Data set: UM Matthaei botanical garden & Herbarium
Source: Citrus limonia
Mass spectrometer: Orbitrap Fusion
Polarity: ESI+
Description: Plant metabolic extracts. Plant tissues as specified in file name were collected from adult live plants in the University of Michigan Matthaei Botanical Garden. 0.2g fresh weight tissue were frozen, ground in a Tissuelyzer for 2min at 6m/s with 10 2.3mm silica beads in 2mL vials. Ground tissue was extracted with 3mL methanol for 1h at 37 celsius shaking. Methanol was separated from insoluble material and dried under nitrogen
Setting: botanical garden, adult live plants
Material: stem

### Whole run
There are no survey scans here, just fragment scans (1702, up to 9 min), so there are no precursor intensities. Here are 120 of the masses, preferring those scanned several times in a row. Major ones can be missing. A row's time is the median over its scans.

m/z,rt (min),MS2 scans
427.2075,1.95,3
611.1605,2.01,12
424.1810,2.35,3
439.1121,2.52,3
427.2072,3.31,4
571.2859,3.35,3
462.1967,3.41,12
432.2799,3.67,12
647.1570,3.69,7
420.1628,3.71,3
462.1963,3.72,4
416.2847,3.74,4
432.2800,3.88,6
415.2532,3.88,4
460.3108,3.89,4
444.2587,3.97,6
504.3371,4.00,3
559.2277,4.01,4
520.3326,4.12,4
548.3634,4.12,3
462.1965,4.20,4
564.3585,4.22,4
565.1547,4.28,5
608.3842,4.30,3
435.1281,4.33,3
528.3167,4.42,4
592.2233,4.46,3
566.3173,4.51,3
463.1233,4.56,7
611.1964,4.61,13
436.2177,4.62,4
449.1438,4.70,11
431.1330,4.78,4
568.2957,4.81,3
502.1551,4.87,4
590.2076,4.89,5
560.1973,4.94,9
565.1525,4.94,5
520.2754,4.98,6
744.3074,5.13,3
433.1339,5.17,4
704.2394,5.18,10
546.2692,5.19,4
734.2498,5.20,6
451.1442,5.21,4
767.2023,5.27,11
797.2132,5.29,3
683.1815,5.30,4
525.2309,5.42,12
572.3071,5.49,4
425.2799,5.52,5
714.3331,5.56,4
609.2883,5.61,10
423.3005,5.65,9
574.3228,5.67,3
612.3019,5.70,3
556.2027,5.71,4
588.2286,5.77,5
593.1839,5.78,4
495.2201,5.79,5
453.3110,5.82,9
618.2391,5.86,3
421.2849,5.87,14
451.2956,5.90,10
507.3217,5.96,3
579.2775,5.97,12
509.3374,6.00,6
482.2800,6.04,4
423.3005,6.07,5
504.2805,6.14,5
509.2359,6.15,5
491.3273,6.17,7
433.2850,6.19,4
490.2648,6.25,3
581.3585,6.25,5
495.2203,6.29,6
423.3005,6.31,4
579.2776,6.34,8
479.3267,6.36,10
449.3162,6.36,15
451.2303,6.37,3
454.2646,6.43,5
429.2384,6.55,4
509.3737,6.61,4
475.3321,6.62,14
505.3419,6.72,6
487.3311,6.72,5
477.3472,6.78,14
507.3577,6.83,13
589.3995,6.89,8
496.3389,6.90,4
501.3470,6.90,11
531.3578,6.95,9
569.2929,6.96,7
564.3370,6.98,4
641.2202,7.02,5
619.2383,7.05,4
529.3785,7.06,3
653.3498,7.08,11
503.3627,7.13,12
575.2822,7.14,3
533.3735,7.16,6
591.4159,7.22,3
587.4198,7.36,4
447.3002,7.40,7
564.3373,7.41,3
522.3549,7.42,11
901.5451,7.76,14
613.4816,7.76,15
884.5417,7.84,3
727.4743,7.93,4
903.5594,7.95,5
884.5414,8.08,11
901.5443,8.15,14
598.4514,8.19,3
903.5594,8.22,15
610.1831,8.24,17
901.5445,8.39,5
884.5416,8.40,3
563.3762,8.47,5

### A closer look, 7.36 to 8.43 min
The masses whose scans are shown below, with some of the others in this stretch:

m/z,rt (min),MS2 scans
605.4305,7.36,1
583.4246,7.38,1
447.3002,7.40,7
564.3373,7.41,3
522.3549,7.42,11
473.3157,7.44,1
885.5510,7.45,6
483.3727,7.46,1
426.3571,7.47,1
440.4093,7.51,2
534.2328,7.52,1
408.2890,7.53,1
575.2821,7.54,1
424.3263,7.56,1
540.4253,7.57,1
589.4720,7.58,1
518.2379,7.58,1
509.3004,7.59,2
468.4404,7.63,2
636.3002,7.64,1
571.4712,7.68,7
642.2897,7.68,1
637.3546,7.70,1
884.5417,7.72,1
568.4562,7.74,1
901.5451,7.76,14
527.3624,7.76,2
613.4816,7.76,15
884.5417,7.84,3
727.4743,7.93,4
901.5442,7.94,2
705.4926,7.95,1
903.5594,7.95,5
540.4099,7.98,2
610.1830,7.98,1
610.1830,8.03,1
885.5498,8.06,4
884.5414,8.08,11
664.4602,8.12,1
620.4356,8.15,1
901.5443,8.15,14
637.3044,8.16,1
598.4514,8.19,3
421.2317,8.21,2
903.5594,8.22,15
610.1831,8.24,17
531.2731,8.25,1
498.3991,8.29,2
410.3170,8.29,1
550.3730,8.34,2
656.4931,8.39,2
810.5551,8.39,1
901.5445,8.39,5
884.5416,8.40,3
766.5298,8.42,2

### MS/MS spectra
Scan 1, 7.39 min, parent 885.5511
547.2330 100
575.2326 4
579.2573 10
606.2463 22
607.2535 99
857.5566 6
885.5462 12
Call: Tentatively Pheophytin-b, C=Cc1c(C)c2cc3nc(c4c5[nH]c(cc6nc(cc1[nH]2)C(C=O)=C6CC)c(C)c5C(=O)C4C(=O)OC)C(CCC(=O)OCC=C(C)CCCC(C)CCCC(C)CCCC(C)C)C3C or a related isomer (C55H72N4O6, [M+H]+). Confidence 0.67. Likely class: Tetrapyrroles and derivatives.
Fragment ions: m/z 547.2330 C33H31N4O4+; m/z 606.2463 C35H34N4O6+•; m/z 857.5566 C54H73N4O5+ (CO lost); m/z 885.5462 precursor

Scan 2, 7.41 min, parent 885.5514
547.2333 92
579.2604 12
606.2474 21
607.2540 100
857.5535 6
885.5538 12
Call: Tentatively Pheophytin-b, C=Cc1c(C)c2cc3nc(c4c5[nH]c(cc6nc(cc1[nH]2)C(C=O)=C6CC)c(C)c5C(=O)C4C(=O)OC)C(CCC(=O)OCC=C(C)CCCC(C)CCCC(C)CCCC(C)C)C3C or a related isomer (C55H72N4O6, [M+H]+). Confidence 0.67. Likely class: Tetrapyrroles and derivatives.
Fragment ions: m/z 547.2333 C33H31N4O4+; m/z 579.2604 C34H35N4O5+; m/z 606.2474 C35H34N4O6+•; m/z 607.2540 C35H35N4O6+; m/z 885.5538 precursor

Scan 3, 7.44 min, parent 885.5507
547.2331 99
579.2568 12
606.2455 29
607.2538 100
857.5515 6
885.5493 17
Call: Tentatively Pheophytin-b, C=Cc1c(C)c2cc3nc(c4c5[nH]c(cc6nc(cc1[nH]2)C(C=O)=C6CC)c(C)c5C(=O)C4C(=O)OC)C(CCC(=O)OCC=C(C)CCCC(C)CCCC(C)CCCC(C)C)C3C or a related isomer (C55H72N4O6, [M+H]+). Confidence 0.67. Likely class: Tetrapyrroles and derivatives.
Fragment ions: m/z 547.2331 C33H31N4O4+; m/z 607.2538 C35H35N4O6+; m/z 885.5493 precursor

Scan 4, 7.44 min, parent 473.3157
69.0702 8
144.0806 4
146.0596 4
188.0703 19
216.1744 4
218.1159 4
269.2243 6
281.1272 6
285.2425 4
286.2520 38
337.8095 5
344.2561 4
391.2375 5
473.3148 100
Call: Tentative composition C31H41N2O2+.

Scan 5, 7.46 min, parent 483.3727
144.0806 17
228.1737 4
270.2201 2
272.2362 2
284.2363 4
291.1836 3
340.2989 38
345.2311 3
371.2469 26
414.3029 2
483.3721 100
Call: Tentative composition C34H47N2+.

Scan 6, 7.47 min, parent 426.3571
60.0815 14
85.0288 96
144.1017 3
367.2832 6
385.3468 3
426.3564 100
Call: Ion formula C25H48NO4+; adduct and structure open. Confidence 1.00. Likely class: Fatty Acyls.
Fragment ions: m/z 60.0815 C3H10N+; m/z 85.0288 C4H5O2+; m/z 426.3564 precursor

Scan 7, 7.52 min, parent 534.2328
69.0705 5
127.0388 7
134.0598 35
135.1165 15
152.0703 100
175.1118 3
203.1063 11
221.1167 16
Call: Tentative composition C27H36NO10+. Confidence 0.58.
Fragment ions: m/z 69.0705 C5H9+; m/z 127.0388 C6H7O3+; m/z 134.0598 C8H8NO+; m/z 135.1165 C10H15+; m/z 152.0703 C8H10NO2+; m/z 203.1063 C13H15O2+; m/z 221.1167 C13H17O3+

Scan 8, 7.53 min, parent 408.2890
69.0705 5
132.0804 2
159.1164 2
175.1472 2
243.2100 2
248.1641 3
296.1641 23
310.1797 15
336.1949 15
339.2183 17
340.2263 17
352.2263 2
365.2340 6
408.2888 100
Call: C27H38NO2+; most likely C27H37NO2 as [M+H]+. No structure assigned. Confidence 0.78.
Fragment ions: m/z 69.0705 C5H9+; m/z 132.0804 C9H10N+; m/z 159.1164 C12H15+; m/z 248.1641 C15H22NO2+ (C12H16 lost); m/z 296.1641 C19H22NO2+ (C8H16 lost); m/z 310.1797 C20H24NO2+ (C7H14 lost); m/z 340.2263 C22H30NO2+ (C5H8 lost); m/z 352.2263 C23H30NO2+ (C4H8 lost); m/z 408.2888 precursor

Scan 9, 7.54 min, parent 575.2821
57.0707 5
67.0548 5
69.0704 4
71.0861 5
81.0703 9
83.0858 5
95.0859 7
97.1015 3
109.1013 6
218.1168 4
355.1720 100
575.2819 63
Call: Tentative composition C29H44NaO10+. Confidence 0.51.
Fragment ions: m/z 57.0707 C4H9+; m/z 67.0548 C5H7+; m/z 69.0704 C5H9+; m/z 71.0861 C5H11+; m/z 81.0703 C6H9+; m/z 83.0858 C6H11+; m/z 95.0859 C7H11+; m/z 109.1013 C8H13+; m/z 355.1720 C16H28NaO7+; m/z 575.2819 precursor

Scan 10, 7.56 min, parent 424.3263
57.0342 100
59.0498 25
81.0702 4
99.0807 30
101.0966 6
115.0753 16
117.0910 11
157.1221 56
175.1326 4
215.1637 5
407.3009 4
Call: Tentatively C=CCOCC(C)OCC(C)OCC(C)OCC(C)OCC(C)OCC(C)O (C21H42O7, [M+NH4]+). Confidence 0.61. Likely class: Organooxygen compounds.
Possible structures for C21H42O7 [M+NH4]+ (probability): C=CCOCC(C)OCC(C)OCC(C)OCC(C)OCC(C)OCC(C)O 0.61; C=CCOC(C)COC(C)COC(C)COC(C)COC(C)COC(C)CO (in silico) 0.03; something else 0.36
Fragment ions: m/z 57.0342 C3H5O+; m/z 59.0498 C3H7O+; m/z 81.0702 C6H9+; m/z 99.0807 C6H11O+; m/z 101.0966 C6H13O+; m/z 115.0753 C6H11O2+; m/z 117.0910 C6H13O2+; m/z 157.1221 C9H17O2+; m/z 175.1326 C9H19O3+; m/z 215.1637 C12H23O3+

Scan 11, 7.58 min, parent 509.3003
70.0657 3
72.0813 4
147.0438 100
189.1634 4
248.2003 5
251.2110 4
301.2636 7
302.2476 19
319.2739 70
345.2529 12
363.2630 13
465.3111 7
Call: C30H41N2O5+; most likely C30H40N2O5 as [M+H]+. No structure assigned. Confidence 0.84.
Fragment ions: m/z 72.0813 C4H10N+; m/z 147.0438 C9H7O2+; m/z 248.2003 C16H26NO+; m/z 301.2636 C20H33N2+; m/z 302.2476 C20H32NO+; m/z 319.2739 C20H35N2O+ (C10H6O4 lost); m/z 345.2529 C21H33N2O2+ (C9H8O3 lost); m/z 465.3111 C29H41N2O3+ (CO2 lost)

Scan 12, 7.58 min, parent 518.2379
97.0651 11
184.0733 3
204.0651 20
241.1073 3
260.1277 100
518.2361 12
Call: Tentative composition C27H36NO9+. Confidence 0.58.
Fragment ions: m/z 97.0651 C6H9O+; m/z 204.0651 C11H10NO3+; m/z 260.1277 C15H18NO3+; m/z 518.2361 precursor

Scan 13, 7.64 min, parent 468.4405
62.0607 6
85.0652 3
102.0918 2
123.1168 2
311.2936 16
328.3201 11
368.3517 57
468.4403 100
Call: [M+H]+ of C29H57NO3; probably CCCCCCCCCCCCCCCCCC(=O)OCCN1C(C)(C)CC(O)CC1(C)C or a near isomer. Confidence 0.71. Likely class: Fatty Acyls.
Fragment ions: m/z 62.0607 C2H8NO+; m/z 85.0652 C5H9O+; m/z 102.0918 C5H12NO+; m/z 123.1168 C9H15+; m/z 368.3517 C23H46NO2+ (C6H12O lost); m/z 468.4403 precursor

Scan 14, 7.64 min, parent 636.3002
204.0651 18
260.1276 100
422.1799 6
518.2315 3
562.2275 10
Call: Tentative composition C32H46NO12+. This ion alone may not settle the call. Confidence 0.76.
Fragment ions: m/z 204.0651 C11H10NO3+; m/z 260.1276 C15H18NO3+; m/z 422.1799 C21H28NO8+; m/z 562.2275 C28H36NO11+ (C4H10O lost)

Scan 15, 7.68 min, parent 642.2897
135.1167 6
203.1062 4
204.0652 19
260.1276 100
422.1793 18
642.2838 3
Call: Candidate ion formulas, none certain: C34H44NO11+, score 0.82. The first would be C34H43NO11 as [M+H]+. Under C34H44NO11+: assigned ions: 260.1276 C15H18NO3+, 204.0652 C11H10NO3+, 135.1167 C10H15+. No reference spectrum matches.

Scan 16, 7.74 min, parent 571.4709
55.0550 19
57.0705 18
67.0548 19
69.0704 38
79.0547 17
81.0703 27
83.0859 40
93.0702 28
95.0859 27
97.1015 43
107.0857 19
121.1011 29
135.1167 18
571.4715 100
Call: Tentative composition C37H63O4+.
Fragment ions: m/z 55.0550 C4H7+; m/z 57.0705 C4H9+; m/z 67.0548 C5H7+; m/z 69.0704 C5H9+; m/z 79.0547 C6H7+; m/z 81.0703 C6H9+; m/z 83.0859 C6H11+; m/z 93.0702 C7H9+; m/z 95.0859 C7H11+; m/z 97.1015 C7H13+; m/z 107.0857 C8H11+; m/z 121.1011 C9H13+; m/z 135.1167 C10H15+; m/z 571.4715 precursor

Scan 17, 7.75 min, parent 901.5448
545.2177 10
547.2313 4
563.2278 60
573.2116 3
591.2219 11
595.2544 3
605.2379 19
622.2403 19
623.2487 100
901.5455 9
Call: Tentatively C=CC1=C(C)C2=NC1=CC1=NC(=C(CC)C1=CO)C=c1[nH]c3c(c1C)C(=O)C(O)(C(=O)OC)C=3C1=NC(=C2)C(C)C1CCC(=O)OCC=C(C)CCCC(C)CCCC(C)CCCC(C)C or a related isomer (C55H72N4O7, [M+H]+). Confidence 0.51.
Fragment ions: m/z 545.2177 C33H29N4O4+; m/z 563.2278 C33H31N4O5+; m/z 623.2487 C35H35N4O7+; m/z 901.5455 precursor

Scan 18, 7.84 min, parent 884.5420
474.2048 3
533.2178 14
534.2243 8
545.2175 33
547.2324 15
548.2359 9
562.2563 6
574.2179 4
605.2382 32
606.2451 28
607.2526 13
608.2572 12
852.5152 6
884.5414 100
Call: Tentative composition C55H71N4O6+. The selected precursor is its M+1 isotope peak. Confidence 0.61.

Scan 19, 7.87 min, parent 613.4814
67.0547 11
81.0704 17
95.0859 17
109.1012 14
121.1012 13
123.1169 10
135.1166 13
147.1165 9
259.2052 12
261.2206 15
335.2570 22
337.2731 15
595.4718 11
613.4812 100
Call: Ion formula C39H65O5+; adduct and structure open. Confidence 1.00. Likely class: Glycerolipids.
Fragment ions: m/z 67.0547 C5H7+; m/z 81.0704 C6H9+; m/z 95.0859 C7H11+; m/z 109.1012 C8H13+; m/z 121.1012 C9H13+; m/z 123.1169 C9H15+; m/z 135.1166 C10H15+; m/z 147.1165 C11H15+; m/z 259.2052 C18H27O+; m/z 261.2206 C18H29O+; m/z 337.2731 C21H37O3+; m/z 595.4718 C39H63O4+ (H2O lost); m/z 613.4812 precursor

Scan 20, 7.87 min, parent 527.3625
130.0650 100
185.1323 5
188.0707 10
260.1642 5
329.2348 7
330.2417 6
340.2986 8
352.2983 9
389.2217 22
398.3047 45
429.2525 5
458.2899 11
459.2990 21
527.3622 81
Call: Tentative composition C35H47N2O2+. Confidence 0.59.
Fragment ions: m/z 130.0650 C9H8N+; m/z 185.1323 C14H17+; m/z 188.0707 C11H10NO2+; m/z 260.1642 C16H22NO2+; m/z 389.2217 C25H29N2O2+ (C10H18 lost); m/z 398.3047 C26H40NO2+ (C9H7N lost); m/z 527.3622 precursor

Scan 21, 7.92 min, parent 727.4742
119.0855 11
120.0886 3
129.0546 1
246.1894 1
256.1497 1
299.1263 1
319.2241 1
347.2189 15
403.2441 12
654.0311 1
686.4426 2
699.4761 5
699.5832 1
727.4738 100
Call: Fragments with one fitting formula: 129.0546 C6H9O3+, 119.0855 C9H11+. No confident formula. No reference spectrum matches.

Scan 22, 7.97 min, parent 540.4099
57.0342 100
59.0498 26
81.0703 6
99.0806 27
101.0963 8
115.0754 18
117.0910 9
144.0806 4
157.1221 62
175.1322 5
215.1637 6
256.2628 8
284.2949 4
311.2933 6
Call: C27H58NO9+; most likely C27H54O9 as [M+NH4]+. No structure assigned. Confidence 0.88. Likely class: Organooxygen compounds.
Possible structures for C27H54O9 [M+NH4]+ (probability): C=CCOCC(C)OCC(C)OCC(C)OCC(C)OCC(C)OCC(C)OCC(C)OCC(C)O (in silico) 0.19; C=CCOC(C)COC(C)COC(C)COC(C)COC(C)COC(C)COC(C)COC(C)CO (in silico) 0.03; something else 0.78
Fragment ions: m/z 57.0342 C3H5O+; m/z 59.0498 C3H7O+; m/z 81.0703 C6H9+; m/z 99.0806 C6H11O+; m/z 101.0963 C6H13O+; m/z 115.0754 C6H11O2+; m/z 117.0910 C6H13O2+; m/z 157.1221 C9H17O2+; m/z 175.1322 C9H19O3+; m/z 215.1637 C12H23O3+; m/z 256.2628 C16H34NO+

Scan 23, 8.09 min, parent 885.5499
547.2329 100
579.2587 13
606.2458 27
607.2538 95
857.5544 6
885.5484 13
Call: Tentatively Pheophytin-b, C=Cc1c(C)c2cc3nc(c4c5[nH]c(cc6nc(cc1[nH]2)C(C=O)=C6CC)c(C)c5C(=O)C4C(=O)OC)C(CCC(=O)OCC=C(C)CCCC(C)CCCC(C)CCCC(C)C)C3C or a related isomer (C55H72N4O6, [M+H]+). Confidence 0.67. Likely class: Tetrapyrroles and derivatives.
Fragment ions: m/z 547.2329 C33H31N4O4+; m/z 606.2458 C35H34N4O6+•; m/z 607.2538 C35H35N4O6+; m/z 885.5484 precursor

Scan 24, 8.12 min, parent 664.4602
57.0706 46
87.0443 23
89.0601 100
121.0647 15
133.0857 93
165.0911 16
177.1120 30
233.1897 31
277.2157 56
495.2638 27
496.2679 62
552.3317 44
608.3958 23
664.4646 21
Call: C34H66NO11+; most likely C34H62O11 as [M+NH4]+. No structure assigned. Confidence 0.95.
Possible structures for C34H62O11 [M+NH4]+ (probability): Oxtoxynol-10, CC(C)(C)CC(C)(C)c1ccc(OCCOCCOCCOCCOCCOCCOCCOCCOCCOCCO)cc1 0.48; CCCCCCCCc1ccc(OCCOCCOCCOCCOCCOCCOCCOCCOCCOCCO)cc1 0.10; something else 0.42
Fragment ions: m/z 57.0706 C4H9+; m/z 87.0443 C4H7O2+; m/z 89.0601 C4H9O2+; m/z 121.0647 C8H9O+; m/z 133.0857 C6H13O3+; m/z 165.0911 C10H13O2+; m/z 177.1120 C8H17O4+; m/z 233.1897 C16H25O+; m/z 277.2157 C18H29O2+; m/z 664.4646 precursor

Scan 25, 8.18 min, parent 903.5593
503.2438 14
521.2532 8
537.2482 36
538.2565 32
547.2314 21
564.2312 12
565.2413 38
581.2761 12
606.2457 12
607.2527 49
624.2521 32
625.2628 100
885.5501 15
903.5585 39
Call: Tentative composition C55H75N4O7+.

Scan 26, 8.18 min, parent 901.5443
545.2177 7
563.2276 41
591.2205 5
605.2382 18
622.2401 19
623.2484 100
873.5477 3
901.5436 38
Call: Tentative composition C55H73N4O7+.

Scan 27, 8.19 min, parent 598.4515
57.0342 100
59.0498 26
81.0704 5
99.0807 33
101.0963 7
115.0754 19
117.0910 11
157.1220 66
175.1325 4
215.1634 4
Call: C30H64NO10+; most likely C30H60O10 as [M+NH4]+. No structure assigned. Confidence 0.95. Likely class: Organooxygen compounds.
Possible structures for C30H60O10 [M+NH4]+ (probability): C=CCOCC(C)OCC(C)OCC(C)OCC(C)OCC(C)OCC(C)OCC(C)OCC(C)OCC(C)O (in silico) 0.18; C=CCOC(C)COC(C)COC(C)COC(C)COC(C)COC(C)COC(C)COC(C)COC(C)CO (in silico) 0.05; something else 0.77
Fragment ions: m/z 57.0342 C3H5O+; m/z 59.0498 C3H7O+; m/z 81.0704 C6H9+; m/z 99.0807 C6H11O+; m/z 101.0963 C6H13O+; m/z 115.0754 C6H11O2+; m/z 117.0910 C6H13O2+; m/z 157.1220 C9H17O2+; m/z 175.1325 C9H19O3+; m/z 215.1634 C12H23O3+

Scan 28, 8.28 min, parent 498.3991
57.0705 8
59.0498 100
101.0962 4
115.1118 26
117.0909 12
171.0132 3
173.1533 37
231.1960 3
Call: C25H56NO8+; most likely C25H52O8 as [M+NH4]+. No structure assigned. Confidence 0.95. Likely class: Organooxygen compounds.
Possible structures for C25H52O8 [M+NH4]+ (probability): CCCCOCC(C)OCC(C)OCC(C)OCC(C)OCC(C)OCC(C)OCC(C)O 0.36; CCCCOC(C)COC(C)COC(C)COC(C)COC(C)COC(C)COC(C)CO 0.07; CCC(C)OCC(C)OCC(C)OCC(C)OCC(C)OCC(C)OCC(C)OCC(C)O 0.05; CC(C)COC(C)COC(C)COC(C)COC(C)COC(C)COC(C)COC(C)CO 0.04; something else 0.48
Fragment ions: m/z 57.0705 C4H9+; m/z 59.0498 C3H7O+; m/z 115.1118 C7H15O+; m/z 117.0909 C6H13O2+; m/z 173.1533 C10H21O2+

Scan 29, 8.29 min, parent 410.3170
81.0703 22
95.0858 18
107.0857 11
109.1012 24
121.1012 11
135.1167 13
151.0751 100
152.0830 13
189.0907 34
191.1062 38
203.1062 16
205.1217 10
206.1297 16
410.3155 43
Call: Precursor ion composition C28H42O2+; no structure assigned.
Fragment ions: m/z 81.0703 C6H9+; m/z 95.0858 C7H11+; m/z 107.0857 C8H11+; m/z 109.1012 C8H13+; m/z 121.1012 C9H13+; m/z 135.1167 C10H15+; m/z 151.0751 C9H11O2+; m/z 152.0830 C9H12O2+•; m/z 189.0907 C12H13O2+; m/z 191.1062 C12H15O2+; m/z 203.1062 C13H15O2+; m/z 205.1217 C13H17O2+; m/z 206.1297 C13H18O2+•; m/z 410.3155 precursor

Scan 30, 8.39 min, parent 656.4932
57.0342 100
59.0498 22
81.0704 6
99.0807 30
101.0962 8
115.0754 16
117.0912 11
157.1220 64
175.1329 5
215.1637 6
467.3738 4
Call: C33H70NO11+; most likely C33H66O11 as [M+NH4]+. No structure assigned. Confidence 0.96. Likely class: Organooxygen compounds.
Possible structures for C33H66O11 [M+NH4]+ (probability): C=CCOCC(C)OCC(C)OCC(C)OCC(C)OCC(C)OCC(C)OCC(C)OCC(C)OCC(C)OCC(C)O (in silico) 0.10; C=CCOC(C)COC(C)COC(C)COC(C)COC(C)COC(C)COC(C)COC(C)COC(C)COC(C)CO (in silico) 0.08; CCC(C)(C)C(=O)OCC(C)OCC(C)OCC(C)OCC(C)OCC(C)OCC(C)OCC(C)OCC(C)OCC(C)O 0.03; C=CCOCCCOCCCOCCCOCCCOCCCOCCCOCCCOCCCOCCCOCC(C)O 0.03; something else 0.76
Fragment ions: m/z 57.0342 C3H5O+; m/z 59.0498 C3H7O+; m/z 81.0704 C6H9+; m/z 99.0807 C6H11O+; m/z 101.0962 C6H13O+; m/z 115.0754 C6H11O2+; m/z 117.0912 C6H13O2+; m/z 157.1220 C9H17O2+; m/z 175.1329 C9H19O3+; m/z 215.1637 C12H23O3+

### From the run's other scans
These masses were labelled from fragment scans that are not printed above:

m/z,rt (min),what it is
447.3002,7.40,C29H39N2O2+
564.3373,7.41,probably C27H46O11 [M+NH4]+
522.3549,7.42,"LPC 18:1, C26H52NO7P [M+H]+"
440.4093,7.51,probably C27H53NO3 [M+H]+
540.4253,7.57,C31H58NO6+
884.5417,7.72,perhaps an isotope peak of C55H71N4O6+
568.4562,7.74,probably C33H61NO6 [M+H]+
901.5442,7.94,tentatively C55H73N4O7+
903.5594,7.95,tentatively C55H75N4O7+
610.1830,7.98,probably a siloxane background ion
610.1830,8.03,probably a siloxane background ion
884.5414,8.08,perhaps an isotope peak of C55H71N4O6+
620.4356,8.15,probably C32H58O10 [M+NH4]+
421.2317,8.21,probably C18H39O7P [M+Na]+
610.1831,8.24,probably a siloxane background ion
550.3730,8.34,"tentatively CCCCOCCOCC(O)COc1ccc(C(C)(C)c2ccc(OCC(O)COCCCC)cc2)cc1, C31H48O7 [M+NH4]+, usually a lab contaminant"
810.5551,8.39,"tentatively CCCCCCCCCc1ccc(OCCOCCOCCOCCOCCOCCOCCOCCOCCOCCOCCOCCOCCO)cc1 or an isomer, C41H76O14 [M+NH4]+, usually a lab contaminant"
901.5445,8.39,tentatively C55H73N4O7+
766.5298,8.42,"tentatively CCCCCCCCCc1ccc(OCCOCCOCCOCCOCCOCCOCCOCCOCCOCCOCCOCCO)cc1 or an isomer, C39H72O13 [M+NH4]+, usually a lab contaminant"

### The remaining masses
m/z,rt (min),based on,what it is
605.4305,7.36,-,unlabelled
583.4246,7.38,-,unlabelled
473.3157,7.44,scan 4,tentatively C31H41N2O2+
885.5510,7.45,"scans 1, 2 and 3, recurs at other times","tentatively Pheophytin-b or an isomer, C55H72N4O6 [M+H]+ (perhaps background, or a peak's tail)"
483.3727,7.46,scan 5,tentatively C34H47N2+
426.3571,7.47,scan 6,C25H48NO4+
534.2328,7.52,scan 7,tentatively C27H36NO10+
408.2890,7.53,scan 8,probably C27H37NO2 [M+H]+
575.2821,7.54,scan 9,tentatively C29H44NaO10+
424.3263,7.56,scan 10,"tentatively C=CCOCC(C)OCC(C)OCC(C)OCC(C)OCC(C)OCC(C)O, C21H42O7 [M+NH4]+, usually a lab contaminant"
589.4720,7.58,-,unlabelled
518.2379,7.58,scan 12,tentatively C27H36NO9+
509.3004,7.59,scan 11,probably C30H40N2O5 [M+H]+
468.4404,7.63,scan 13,"likely CCCCCCCCCCCCCCCCCC(=O)OCCN1C(C)(C)CC(O)CC1(C)C or an isomer, C29H57NO3 [M+H]+, usually a lab contaminant"
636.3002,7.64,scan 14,tentatively C32H46NO12+
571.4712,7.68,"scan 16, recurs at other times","tentatively C37H63O4+ (perhaps background, or a peak's tail)"
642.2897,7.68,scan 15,unlabelled
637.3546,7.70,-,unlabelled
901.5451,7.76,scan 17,"tentatively C=CC1=C(C)C2=NC1=CC1=NC(=C(CC)C1=CO)C=c1[nH]c3c(c1C)C(=O)C(O)(C(=O)OC)C=3C1=NC(=C2)C(C)C1CCC(=O)OCC=C(C)CCCC(C)CCCC(C)CCCC(C)C or an isomer, C55H72N4O7 [M+H]+"
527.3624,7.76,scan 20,tentatively C35H47N2O2+
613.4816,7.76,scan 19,C39H65O5+
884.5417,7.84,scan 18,perhaps an isotope peak of C55H71N4O6+
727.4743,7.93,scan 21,unlabelled
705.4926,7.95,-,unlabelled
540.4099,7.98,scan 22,probably C27H54O9 [M+NH4]+
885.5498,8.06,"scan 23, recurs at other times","tentatively Pheophytin-b or an isomer, C55H72N4O6 [M+H]+ (perhaps background, or a peak's tail)"
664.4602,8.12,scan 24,probably C34H62O11 [M+NH4]+
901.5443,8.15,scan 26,tentatively C55H73N4O7+
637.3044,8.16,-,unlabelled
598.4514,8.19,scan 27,probably C30H60O10 [M+NH4]+
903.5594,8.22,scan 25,tentatively C55H75N4O7+
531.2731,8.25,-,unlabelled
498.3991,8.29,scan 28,probably C25H52O8 [M+NH4]+
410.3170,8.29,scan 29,C28H42O2+
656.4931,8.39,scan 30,probably C33H66O11 [M+NH4]+
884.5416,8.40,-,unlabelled